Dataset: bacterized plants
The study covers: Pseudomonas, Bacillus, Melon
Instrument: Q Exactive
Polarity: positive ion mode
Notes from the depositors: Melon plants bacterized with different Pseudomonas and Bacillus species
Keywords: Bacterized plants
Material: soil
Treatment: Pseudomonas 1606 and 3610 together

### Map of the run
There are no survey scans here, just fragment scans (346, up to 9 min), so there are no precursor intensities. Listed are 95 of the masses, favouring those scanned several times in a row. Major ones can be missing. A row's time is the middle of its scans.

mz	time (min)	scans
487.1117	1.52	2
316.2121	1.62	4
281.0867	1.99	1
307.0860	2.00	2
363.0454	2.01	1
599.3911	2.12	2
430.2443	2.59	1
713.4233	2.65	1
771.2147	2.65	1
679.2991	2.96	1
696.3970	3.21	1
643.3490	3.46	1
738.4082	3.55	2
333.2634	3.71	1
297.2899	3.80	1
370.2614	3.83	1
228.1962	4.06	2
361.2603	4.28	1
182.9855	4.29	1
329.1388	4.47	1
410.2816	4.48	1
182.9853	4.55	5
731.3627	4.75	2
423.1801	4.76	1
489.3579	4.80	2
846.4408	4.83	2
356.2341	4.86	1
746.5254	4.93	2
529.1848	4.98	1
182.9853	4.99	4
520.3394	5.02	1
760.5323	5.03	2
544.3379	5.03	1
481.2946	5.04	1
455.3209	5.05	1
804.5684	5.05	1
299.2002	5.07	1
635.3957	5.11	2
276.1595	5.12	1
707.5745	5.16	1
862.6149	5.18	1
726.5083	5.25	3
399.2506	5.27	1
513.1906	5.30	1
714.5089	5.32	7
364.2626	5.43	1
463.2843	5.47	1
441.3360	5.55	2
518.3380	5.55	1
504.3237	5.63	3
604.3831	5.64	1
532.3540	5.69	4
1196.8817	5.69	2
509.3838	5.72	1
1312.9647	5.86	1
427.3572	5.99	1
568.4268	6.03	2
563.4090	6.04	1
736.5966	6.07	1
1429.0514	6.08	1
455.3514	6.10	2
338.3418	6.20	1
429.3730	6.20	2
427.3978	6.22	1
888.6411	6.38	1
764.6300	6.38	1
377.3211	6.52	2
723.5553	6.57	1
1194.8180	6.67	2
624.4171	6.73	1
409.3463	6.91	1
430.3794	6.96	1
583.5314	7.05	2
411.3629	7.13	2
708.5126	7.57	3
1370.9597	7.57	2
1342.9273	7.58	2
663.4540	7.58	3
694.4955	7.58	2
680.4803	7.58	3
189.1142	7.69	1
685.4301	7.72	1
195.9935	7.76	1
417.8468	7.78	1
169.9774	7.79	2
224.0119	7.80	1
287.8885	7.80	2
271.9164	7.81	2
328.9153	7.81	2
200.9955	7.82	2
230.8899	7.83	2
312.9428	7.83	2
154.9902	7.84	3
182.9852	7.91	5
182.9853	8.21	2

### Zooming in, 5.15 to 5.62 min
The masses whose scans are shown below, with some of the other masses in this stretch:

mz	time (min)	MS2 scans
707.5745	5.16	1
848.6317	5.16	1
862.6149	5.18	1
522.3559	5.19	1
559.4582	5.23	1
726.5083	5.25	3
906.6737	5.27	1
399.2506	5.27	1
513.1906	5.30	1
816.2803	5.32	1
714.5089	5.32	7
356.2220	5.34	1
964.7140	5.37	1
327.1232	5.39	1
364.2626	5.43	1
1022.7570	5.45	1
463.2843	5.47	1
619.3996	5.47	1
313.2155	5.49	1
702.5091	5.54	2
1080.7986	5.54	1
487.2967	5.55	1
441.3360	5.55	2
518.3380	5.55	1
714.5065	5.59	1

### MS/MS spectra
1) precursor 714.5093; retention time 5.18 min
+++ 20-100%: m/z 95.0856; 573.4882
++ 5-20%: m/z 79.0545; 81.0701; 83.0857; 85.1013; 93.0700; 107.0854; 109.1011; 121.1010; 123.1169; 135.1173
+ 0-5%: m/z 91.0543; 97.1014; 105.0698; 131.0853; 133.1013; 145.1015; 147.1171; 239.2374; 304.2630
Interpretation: [M+H]+ of PE 34:3, C39H72NO8P (rule-based lipid annotation).
Annotated peaks:
573.4882 C37H65O4+
304.2630 C20H34NO+
239.2374 C16H31O+
135.1173 C10H15+
123.1169 C9H15+
121.1010 C9H13+
109.1011 C8H13+
107.0854 C8H11+
95.0856 C7H11+
93.0700 C7H9+
91.0543 C7H7+
85.1013 C6H13+
83.0857 C6H11+
81.0701 C6H9+
79.0545 C6H7+

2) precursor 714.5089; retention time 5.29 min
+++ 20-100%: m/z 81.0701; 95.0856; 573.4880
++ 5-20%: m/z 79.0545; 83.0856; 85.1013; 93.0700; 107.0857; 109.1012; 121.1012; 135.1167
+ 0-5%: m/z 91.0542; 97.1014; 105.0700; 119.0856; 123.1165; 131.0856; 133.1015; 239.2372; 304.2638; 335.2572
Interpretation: PE 34:3, C39H72NO8P, [M+H]+; phosphatidylethanolamine by its class-specific fragments.
Annotated peaks:
573.4880 C37H65O4+
304.2638 C20H34NO+
135.1167 C10H15+
133.1015 C10H13+
123.1165 C9H15+
121.1012 C9H13+
109.1012 C8H13+
107.0857 C8H11+
97.1014 C7H13+
95.0856 C7H11+
93.0700 C7H9+
91.0542 C7H7+
85.1013 C6H13+
83.0856 C6H11+
81.0701 C6H9+
79.0545 C6H7+

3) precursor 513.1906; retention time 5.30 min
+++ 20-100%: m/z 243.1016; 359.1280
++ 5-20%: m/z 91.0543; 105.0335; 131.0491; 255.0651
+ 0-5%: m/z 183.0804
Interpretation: C31H29O7+; most likely C31H28O7 as [M+H]+. No structure assigned.
Annotated peaks:
359.1280 C23H19O4+
255.0651 C15H11O4+
243.1016 C15H15O3+
131.0491 C9H7O+
105.0335 C7H5O+
91.0543 C7H7+
Chance of each structure for C31H28O7 [M+H]+:
COc1cc(O)c(C(c2ccccc2)c2c(O)c(C)c(O)c3c2OC(c2ccccc2)CC3=O)c(O)c1C, p=10%
not listed, p=90%

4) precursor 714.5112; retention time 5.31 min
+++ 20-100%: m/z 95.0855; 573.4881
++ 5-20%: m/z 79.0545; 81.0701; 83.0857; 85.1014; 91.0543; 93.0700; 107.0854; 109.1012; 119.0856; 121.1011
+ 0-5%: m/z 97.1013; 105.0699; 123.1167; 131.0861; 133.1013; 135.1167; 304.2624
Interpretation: Level 3: PE 34:3 | C39H72NO8P | [M+H]+.
Annotated peaks:
573.4881 C37H65O4+
304.2624 C20H34NO+
135.1167 C10H15+
121.1011 C9H13+
119.0856 C9H11+
109.1012 C8H13+
107.0854 C8H11+
105.0699 C8H9+
95.0855 C7H11+
93.0700 C7H9+
91.0543 C7H7+
85.1014 C6H13+
83.0857 C6H11+
81.0701 C6H9+
79.0545 C6H7+

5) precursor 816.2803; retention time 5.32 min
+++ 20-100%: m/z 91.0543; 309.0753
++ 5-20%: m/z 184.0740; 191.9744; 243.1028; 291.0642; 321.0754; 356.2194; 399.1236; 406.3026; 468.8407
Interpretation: Ion formula probably C50H42NO10+.
Annotated peaks:
399.1236 C25H19O5+
321.0754 C19H13O5+
309.0753 C18H13O5+
291.0642 C18H11O4+
243.1028 C15H15O3+
91.0543 C7H7+
Chance of each structure for C50H38O10 [M+NH4]+:
O=C(Cc1ccccc1)Oc1c(OC(=O)Cc2ccccc2)c(-c2ccc(O)cc2)c(OC(=O)Cc2ccccc2)c(OC(=O)Cc2ccccc2)c1-c1ccc(O)cc1, p=45%
not listed, p=55%

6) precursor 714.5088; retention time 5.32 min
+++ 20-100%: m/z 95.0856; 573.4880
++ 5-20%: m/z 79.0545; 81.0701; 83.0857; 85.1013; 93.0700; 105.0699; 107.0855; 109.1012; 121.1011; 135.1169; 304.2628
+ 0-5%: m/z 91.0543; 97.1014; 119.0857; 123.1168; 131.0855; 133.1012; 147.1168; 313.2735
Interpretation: Lipid: PE 34:3 (C39H72NO8P, [M+H]+).
Annotated peaks:
573.4880 C37H65O4+
304.2628 C20H34NO+
135.1169 C10H15+
133.1012 C10H13+
131.0855 C10H11+
123.1168 C9H15+
121.1011 C9H13+
119.0857 C9H11+
109.1012 C8H13+
107.0855 C8H11+
105.0699 C8H9+
97.1014 C7H13+
95.0856 C7H11+
93.0700 C7H9+
91.0543 C7H7+
85.1013 C6H13+
83.0857 C6H11+
81.0701 C6H9+
79.0545 C6H7+

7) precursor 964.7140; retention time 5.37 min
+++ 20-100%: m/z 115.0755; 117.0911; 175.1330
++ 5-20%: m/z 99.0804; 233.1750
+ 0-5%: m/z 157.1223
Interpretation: [M+NH4]+ of C48H98O17, probably CC(O)COC(C)COC(C)COC(C)COC(C)COC(C)COC(C)COC(C)COC(C)COC(C)COC(C)COC(C)COC(C)COC(C)COC(C)COC(C)CO. Class: Organooxygen compounds.
Annotated peaks:
233.1750 C12H25O4+
175.1330 C9H19O3+
117.0911 C6H13O2+
115.0755 C6H11O2+
99.0804 C6H11O+
Chance of each structure for C48H98O17 [M+NH4]+:
CC(O)COC(C)COC(C)COC(C)COC(C)COC(C)COC(C)COC(C)COC(C)COC(C)COC(C)COC(C)COC(C)COC(C)COC(C)COC(C)CO, p=75%
not listed, p=25%

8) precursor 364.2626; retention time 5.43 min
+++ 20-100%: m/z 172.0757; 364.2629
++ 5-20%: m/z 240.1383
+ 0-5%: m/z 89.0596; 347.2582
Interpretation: C25H34NO+; most likely C25H33NO as [M+H]+. No structure assigned.
Annotated peaks:
364.2629 C25H34NO+ (precursor)
240.1383 C16H18NO+
172.0757 C11H10NO+
Chance of each structure for C25H33NO [M+H]+:
CC(C)=CCCC(C)=CCCC(C)=CCc1c(C)[nH]c2ccccc2c1=O, p=46%
not listed, p=54%

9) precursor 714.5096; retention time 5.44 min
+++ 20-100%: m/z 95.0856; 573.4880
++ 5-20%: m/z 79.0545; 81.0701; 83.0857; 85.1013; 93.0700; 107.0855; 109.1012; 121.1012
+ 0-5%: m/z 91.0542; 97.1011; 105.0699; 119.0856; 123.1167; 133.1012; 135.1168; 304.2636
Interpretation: Fragments are those of a phosphatidylethanolamine. Mass fits PE 34:3, C39H72NO8P, as [M+H]+.
Annotated peaks:
573.4880 C37H65O4+
135.1168 C10H15+
133.1012 C10H13+
123.1167 C9H15+
121.1012 C9H13+
109.1012 C8H13+
107.0855 C8H11+
95.0856 C7H11+
93.0700 C7H9+
85.1013 C6H13+
83.0857 C6H11+
81.0701 C6H9+
79.0545 C6H7+

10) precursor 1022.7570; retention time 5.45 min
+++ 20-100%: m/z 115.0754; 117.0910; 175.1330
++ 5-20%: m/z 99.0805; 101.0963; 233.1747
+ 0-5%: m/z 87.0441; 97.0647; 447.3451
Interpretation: Tentatively CC(O)COC(C)COC(C)COC(C)COC(C)COC(C)COC(C)COC(C)COC(C)COC(C)COC(C)COC(C)COC(C)COC(C)COC(C)COC(C)COC(C)CO (C51H104O18, [M+NH4]+).
Annotated peaks:
447.3451 C28H47O4+
233.1747 C12H25O4+
175.1330 C9H19O3+
117.0910 C6H13O2+
115.0754 C6H11O2+
101.0963 C6H13O+
99.0805 C6H11O+
Chance of each structure for C51H104O18 [M+NH4]+:
CC(O)COC(C)COC(C)COC(C)COC(C)COC(C)COC(C)COC(C)COC(C)COC(C)COC(C)COC(C)COC(C)COC(C)COC(C)COC(C)COC(C)CO, p=61%
not listed, p=39%

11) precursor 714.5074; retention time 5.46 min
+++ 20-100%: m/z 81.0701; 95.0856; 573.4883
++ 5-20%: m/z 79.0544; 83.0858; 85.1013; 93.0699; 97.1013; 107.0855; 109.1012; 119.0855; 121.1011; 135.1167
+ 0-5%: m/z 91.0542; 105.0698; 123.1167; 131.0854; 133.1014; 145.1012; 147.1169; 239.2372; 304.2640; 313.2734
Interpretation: PE 34:3, C39H72NO8P, [M+H]+; phosphatidylethanolamine by its class-specific fragments.
Annotated peaks:
573.4883 C37H65O4+
304.2640 C20H34NO+
135.1167 C10H15+
133.1014 C10H13+
123.1167 C9H15+
121.1011 C9H13+
119.0855 C9H11+
109.1012 C8H13+
107.0855 C8H11+
105.0698 C8H9+
97.1013 C7H13+
95.0856 C7H11+
93.0699 C7H9+
91.0542 C7H7+
85.1013 C6H13+
83.0858 C6H11+
81.0701 C6H9+
79.0544 C6H7+

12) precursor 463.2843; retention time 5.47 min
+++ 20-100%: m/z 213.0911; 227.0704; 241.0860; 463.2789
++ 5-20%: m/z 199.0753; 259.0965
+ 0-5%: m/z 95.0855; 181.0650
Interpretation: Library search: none. Formula candidates: C30H39O4+ 0.73. If right, neutral C30H38O4, [M+H]+. If C30H39O4+: peaks explained: 259.0965 C15H15O4+, 241.0860 C15H13O3+, 227.0704 C14H11O3+, 213.0911 C14H13O2+, 199.0753 C13H11O2+.

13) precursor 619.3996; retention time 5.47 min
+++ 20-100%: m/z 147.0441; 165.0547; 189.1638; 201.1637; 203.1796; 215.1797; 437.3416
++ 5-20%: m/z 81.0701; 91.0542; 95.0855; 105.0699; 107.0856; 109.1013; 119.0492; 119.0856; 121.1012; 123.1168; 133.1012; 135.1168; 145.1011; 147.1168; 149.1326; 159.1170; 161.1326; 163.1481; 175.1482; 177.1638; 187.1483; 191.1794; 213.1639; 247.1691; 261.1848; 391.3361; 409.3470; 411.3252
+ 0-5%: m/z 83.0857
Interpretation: [M+H]+ of C39H54O6; a weak lead is 3-O-cis-Coumaroylmaslinic acid, CC1(C)CCC2(C(=O)O)CCC3(C)C(=CCC4C5(C)CC(O)C(OC(=O)C=Cc6ccc(O)cc6)C(C)(C)C5CCC43C)C2C1 or something close to it. Class: Prenol lipids.
Annotated peaks:
437.3416 C30H45O2+
411.3252 C28H43O2+
409.3470 C29H45O+
391.3361 C29H43+
261.1848 C17H25O2+
247.1691 C16H23O2+
215.1797 C16H23+
213.1639 C16H21+
203.1796 C15H23+
201.1637 C15H21+
191.1794 C14H23+
189.1638 C14H21+
187.1483 C14H19+
177.1638 C13H21+
175.1482 C13H19+
165.0547 C9H9O3+
163.1481 C12H19+
161.1326 C12H17+
159.1170 C12H15+
149.1326 C11H17+
147.1168 C11H15+
147.0441 C9H7O2+
145.1011 C11H13+
135.1168 C10H15+
133.1012 C10H13+
123.1168 C9H15+
121.1012 C9H13+
119.0856 C9H11+
119.0492 C8H7O+
109.1013 C8H13+
107.0856 C8H11+
105.0699 C8H9+
95.0855 C7H11+
91.0542 C7H7+
83.0857 C6H11+
81.0701 C6H9+
Chance of each structure for C39H54O6 [M+H]+:
3-O-cis-Coumaroylmaslinic acid, CC1(C)CCC2(C(=O)O)CCC3(C)C(=CCC4C5(C)CC(O)C(OC(=O)C=Cc6ccc(O)cc6)C(C)(C)C5CCC43C)C2C1, p=17%
CC1CCC2(C(=O)O)CCC3(C)C(=CCC4C5(C)CC(O)C(OC(=O)C=Cc6ccc(O)cc6)C(C)(C)C5CCC43C)C2C1C, p=9%
not listed, p=74%

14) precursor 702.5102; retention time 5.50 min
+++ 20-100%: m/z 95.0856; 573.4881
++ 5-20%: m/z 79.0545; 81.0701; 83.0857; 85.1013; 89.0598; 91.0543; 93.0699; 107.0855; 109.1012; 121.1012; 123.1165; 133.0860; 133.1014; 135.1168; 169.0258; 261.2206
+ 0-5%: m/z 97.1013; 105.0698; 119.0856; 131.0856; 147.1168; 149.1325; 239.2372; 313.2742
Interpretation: The ion is C38H73NO8P+.
Annotated peaks:
573.4881 C37H65O4+
261.2206 C18H29O+
169.0258 C4H10O5P+
135.1168 C10H15+
133.1014 C10H13+
123.1165 C9H15+
121.1012 C9H13+
109.1012 C8H13+
107.0855 C8H11+
105.0698 C8H9+
97.1013 C7H13+
95.0856 C7H11+
93.0699 C7H9+
91.0543 C7H7+
85.1013 C6H13+
83.0857 C6H11+
81.0701 C6H9+
79.0545 C6H7+

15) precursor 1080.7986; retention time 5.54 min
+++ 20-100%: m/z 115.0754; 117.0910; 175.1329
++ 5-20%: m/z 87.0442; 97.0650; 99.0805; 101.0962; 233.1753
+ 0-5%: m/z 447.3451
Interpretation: Tentatively CC(O)COC(C)COC(C)COC(C)COC(C)COC(C)COC(C)COC(C)COC(C)COC(C)COC(C)COC(C)COC(C)COC(C)COC(C)COC(C)COC(C)COC(C)CO (C54H110O19, [M+NH4]+).
Annotated peaks:
447.3451 C28H47O4+
233.1753 C12H25O4+
175.1329 C9H19O3+
117.0910 C6H13O2+
115.0754 C6H11O2+
101.0962 C6H13O+
99.0805 C6H11O+
97.0650 C6H9O+
87.0442 C4H7O2+
Chance of each structure for C54H110O19 [M+NH4]+:
CC(O)COC(C)COC(C)COC(C)COC(C)COC(C)COC(C)COC(C)COC(C)COC(C)COC(C)COC(C)COC(C)COC(C)COC(C)COC(C)COC(C)COC(C)CO, p=63%
not listed, p=37%

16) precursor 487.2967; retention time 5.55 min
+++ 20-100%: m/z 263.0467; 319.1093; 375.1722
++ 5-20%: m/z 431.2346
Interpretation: Tentatively CC(C)(C)c1cc2c(c(C(C)(C)C)c1)OP(=O)(O)Oc1c(cc(C(C)(C)C)cc1C(C)(C)C)C2 (C29H43O4P, [M+H]+).
Annotated peaks:
431.2346 C25H36O4P+
375.1722 C21H28O4P+
319.1093 C17H20O4P+
263.0467 C13H12O4P+
Chance of each structure for C29H43O4P [M+H]+:
CC(C)(C)c1cc2c(c(C(C)(C)C)c1)OP(=O)(O)Oc1c(cc(C(C)(C)C)cc1C(C)(C)C)C2, p=54%
CC(C)(C)c1ccc2c(C(C)(C)C)c1Cc1c(C(C)(C)C)ccc(c1C(C)(C)C)OP(=O)(O)O2, p=4%
COP1(=O)Oc2c(cc(C(C)(C)C)cc2C(C)(C)C)-c2cc(C(C)(C)C)cc(C(C)(C)C)c2O1, p=4%
CC(C)(C)c1cc2c(c(C(C)(C)C)c1)Cc1c(cc(C(C)(C)C)cc1C(C)(C)C)OP(=O)(O)O2, p=4%
not listed, p=34%

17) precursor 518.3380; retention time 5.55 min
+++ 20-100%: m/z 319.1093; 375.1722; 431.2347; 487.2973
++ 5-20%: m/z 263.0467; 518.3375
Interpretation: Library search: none. Formula candidates: C32H44N3O3+ 0.25. Losses from the precursor: CH5N to 487.2973.

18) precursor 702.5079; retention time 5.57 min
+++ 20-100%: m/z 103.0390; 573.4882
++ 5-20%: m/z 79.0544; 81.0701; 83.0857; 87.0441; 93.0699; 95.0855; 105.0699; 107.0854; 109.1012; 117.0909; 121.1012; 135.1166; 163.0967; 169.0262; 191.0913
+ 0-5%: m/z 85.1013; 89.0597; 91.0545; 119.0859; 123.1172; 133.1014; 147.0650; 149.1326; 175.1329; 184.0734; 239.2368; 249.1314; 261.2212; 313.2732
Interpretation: [M+NH4]+ of C38H69O8P; a weak lead is CCC=CCC=CCC=CCCCCCCCC(=O)OC(COC(=O)CCCCCCCCCCCCCCC)COP(=O)(O)OC or something close to it. This scan alone may not settle the call.
Annotated peaks:
573.4882 C37H65O4+
191.0913 C8H15O5+
184.0734 C5H15NO4P+
169.0262 C4H10O5P+
163.0967 C7H15O4+
135.1166 C10H15+
133.1014 C10H13+
121.1012 C9H13+
117.0909 C6H13O2+
109.1012 C8H13+
107.0854 C8H11+
105.0699 C8H9+
103.0390 C4H7O3+
95.0855 C7H11+
93.0699 C7H9+
87.0441 C4H7O2+
85.1013 C6H13+
83.0857 C6H11+
81.0701 C6H9+
79.0544 C6H7+

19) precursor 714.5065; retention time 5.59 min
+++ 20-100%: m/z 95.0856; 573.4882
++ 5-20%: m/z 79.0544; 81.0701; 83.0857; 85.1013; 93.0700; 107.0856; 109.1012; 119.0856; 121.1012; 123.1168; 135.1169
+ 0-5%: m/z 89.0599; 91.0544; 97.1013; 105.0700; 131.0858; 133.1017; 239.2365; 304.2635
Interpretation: [M+H]+ of PE 34:3, C39H72NO8P (rule-based lipid annotation).
Annotated peaks:
573.4882 C37H65O4+
135.1169 C10H15+
133.1017 C10H13+
123.1168 C9H15+
121.1012 C9H13+
119.0856 C9H11+
109.1012 C8H13+
107.0856 C8H11+
105.0700 C8H9+
97.1013 C7H13+
95.0856 C7H11+
93.0700 C7H9+
91.0544 C7H7+
85.1013 C6H13+
83.0857 C6H11+
81.0701 C6H9+
79.0544 C6H7+

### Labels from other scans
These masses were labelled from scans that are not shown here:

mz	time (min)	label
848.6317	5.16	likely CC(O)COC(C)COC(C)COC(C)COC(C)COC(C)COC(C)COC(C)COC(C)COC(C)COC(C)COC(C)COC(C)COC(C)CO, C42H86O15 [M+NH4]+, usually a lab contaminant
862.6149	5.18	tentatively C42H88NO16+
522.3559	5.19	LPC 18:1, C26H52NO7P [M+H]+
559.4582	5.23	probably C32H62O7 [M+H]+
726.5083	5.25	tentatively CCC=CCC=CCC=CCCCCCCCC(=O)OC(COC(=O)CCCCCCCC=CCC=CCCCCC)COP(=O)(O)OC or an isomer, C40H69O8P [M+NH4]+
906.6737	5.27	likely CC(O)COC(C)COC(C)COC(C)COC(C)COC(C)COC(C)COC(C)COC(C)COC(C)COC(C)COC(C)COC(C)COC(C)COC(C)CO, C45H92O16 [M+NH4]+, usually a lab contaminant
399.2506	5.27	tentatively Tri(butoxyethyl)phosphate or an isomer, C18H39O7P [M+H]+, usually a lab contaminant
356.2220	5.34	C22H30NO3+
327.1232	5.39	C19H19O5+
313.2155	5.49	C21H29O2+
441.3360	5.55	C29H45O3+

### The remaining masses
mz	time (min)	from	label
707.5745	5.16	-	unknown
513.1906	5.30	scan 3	probably C31H28O7 [M+H]+
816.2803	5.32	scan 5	tentatively C50H42NO10+
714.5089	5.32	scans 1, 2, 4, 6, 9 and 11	PE 34:3, C39H72NO8P [M+H]+
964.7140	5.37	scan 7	likely CC(O)COC(C)COC(C)COC(C)COC(C)COC(C)COC(C)COC(C)COC(C)COC(C)COC(C)COC(C)COC(C)COC(C)COC(C)COC(C)CO, C48H98O17 [M+NH4]+, usually a lab contaminant
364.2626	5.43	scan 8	probably C25H33NO [M+H]+
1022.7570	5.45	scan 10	tentatively CC(O)COC(C)COC(C)COC(C)COC(C)COC(C)COC(C)COC(C)COC(C)COC(C)COC(C)COC(C)COC(C)COC(C)COC(C)COC(C)COC(C)CO, C51H104O18 [M+NH4]+, usually a lab contaminant
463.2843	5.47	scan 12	unknown
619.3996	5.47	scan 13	tentatively 3-O-cis-Coumaroylmaslinic acid or an isomer, C39H54O6 [M+H]+
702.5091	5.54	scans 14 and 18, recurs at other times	tentatively CCC=CCC=CCC=CCCCCCCCC(=O)OC(COC(=O)CCCCCCCCCCCCCCC)COP(=O)(O)OC or an isomer, C38H69O8P [M+NH4]+ (perhaps background, or a peak's tail)
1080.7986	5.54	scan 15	tentatively CC(O)COC(C)COC(C)COC(C)COC(C)COC(C)COC(C)COC(C)COC(C)COC(C)COC(C)COC(C)COC(C)COC(C)COC(C)COC(C)COC(C)COC(C)CO, C54H110O19 [M+NH4]+, usually a lab contaminant
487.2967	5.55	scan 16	tentatively CC(C)(C)c1cc2c(c(C(C)(C)C)c1)OP(=O)(O)Oc1c(cc(C(C)(C)C)cc1C(C)(C)C)C2, C29H43O4P [M+H]+, usually a lab contaminant
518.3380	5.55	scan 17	unknown
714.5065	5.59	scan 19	PE 34:3, C39H72NO8P [M+H]+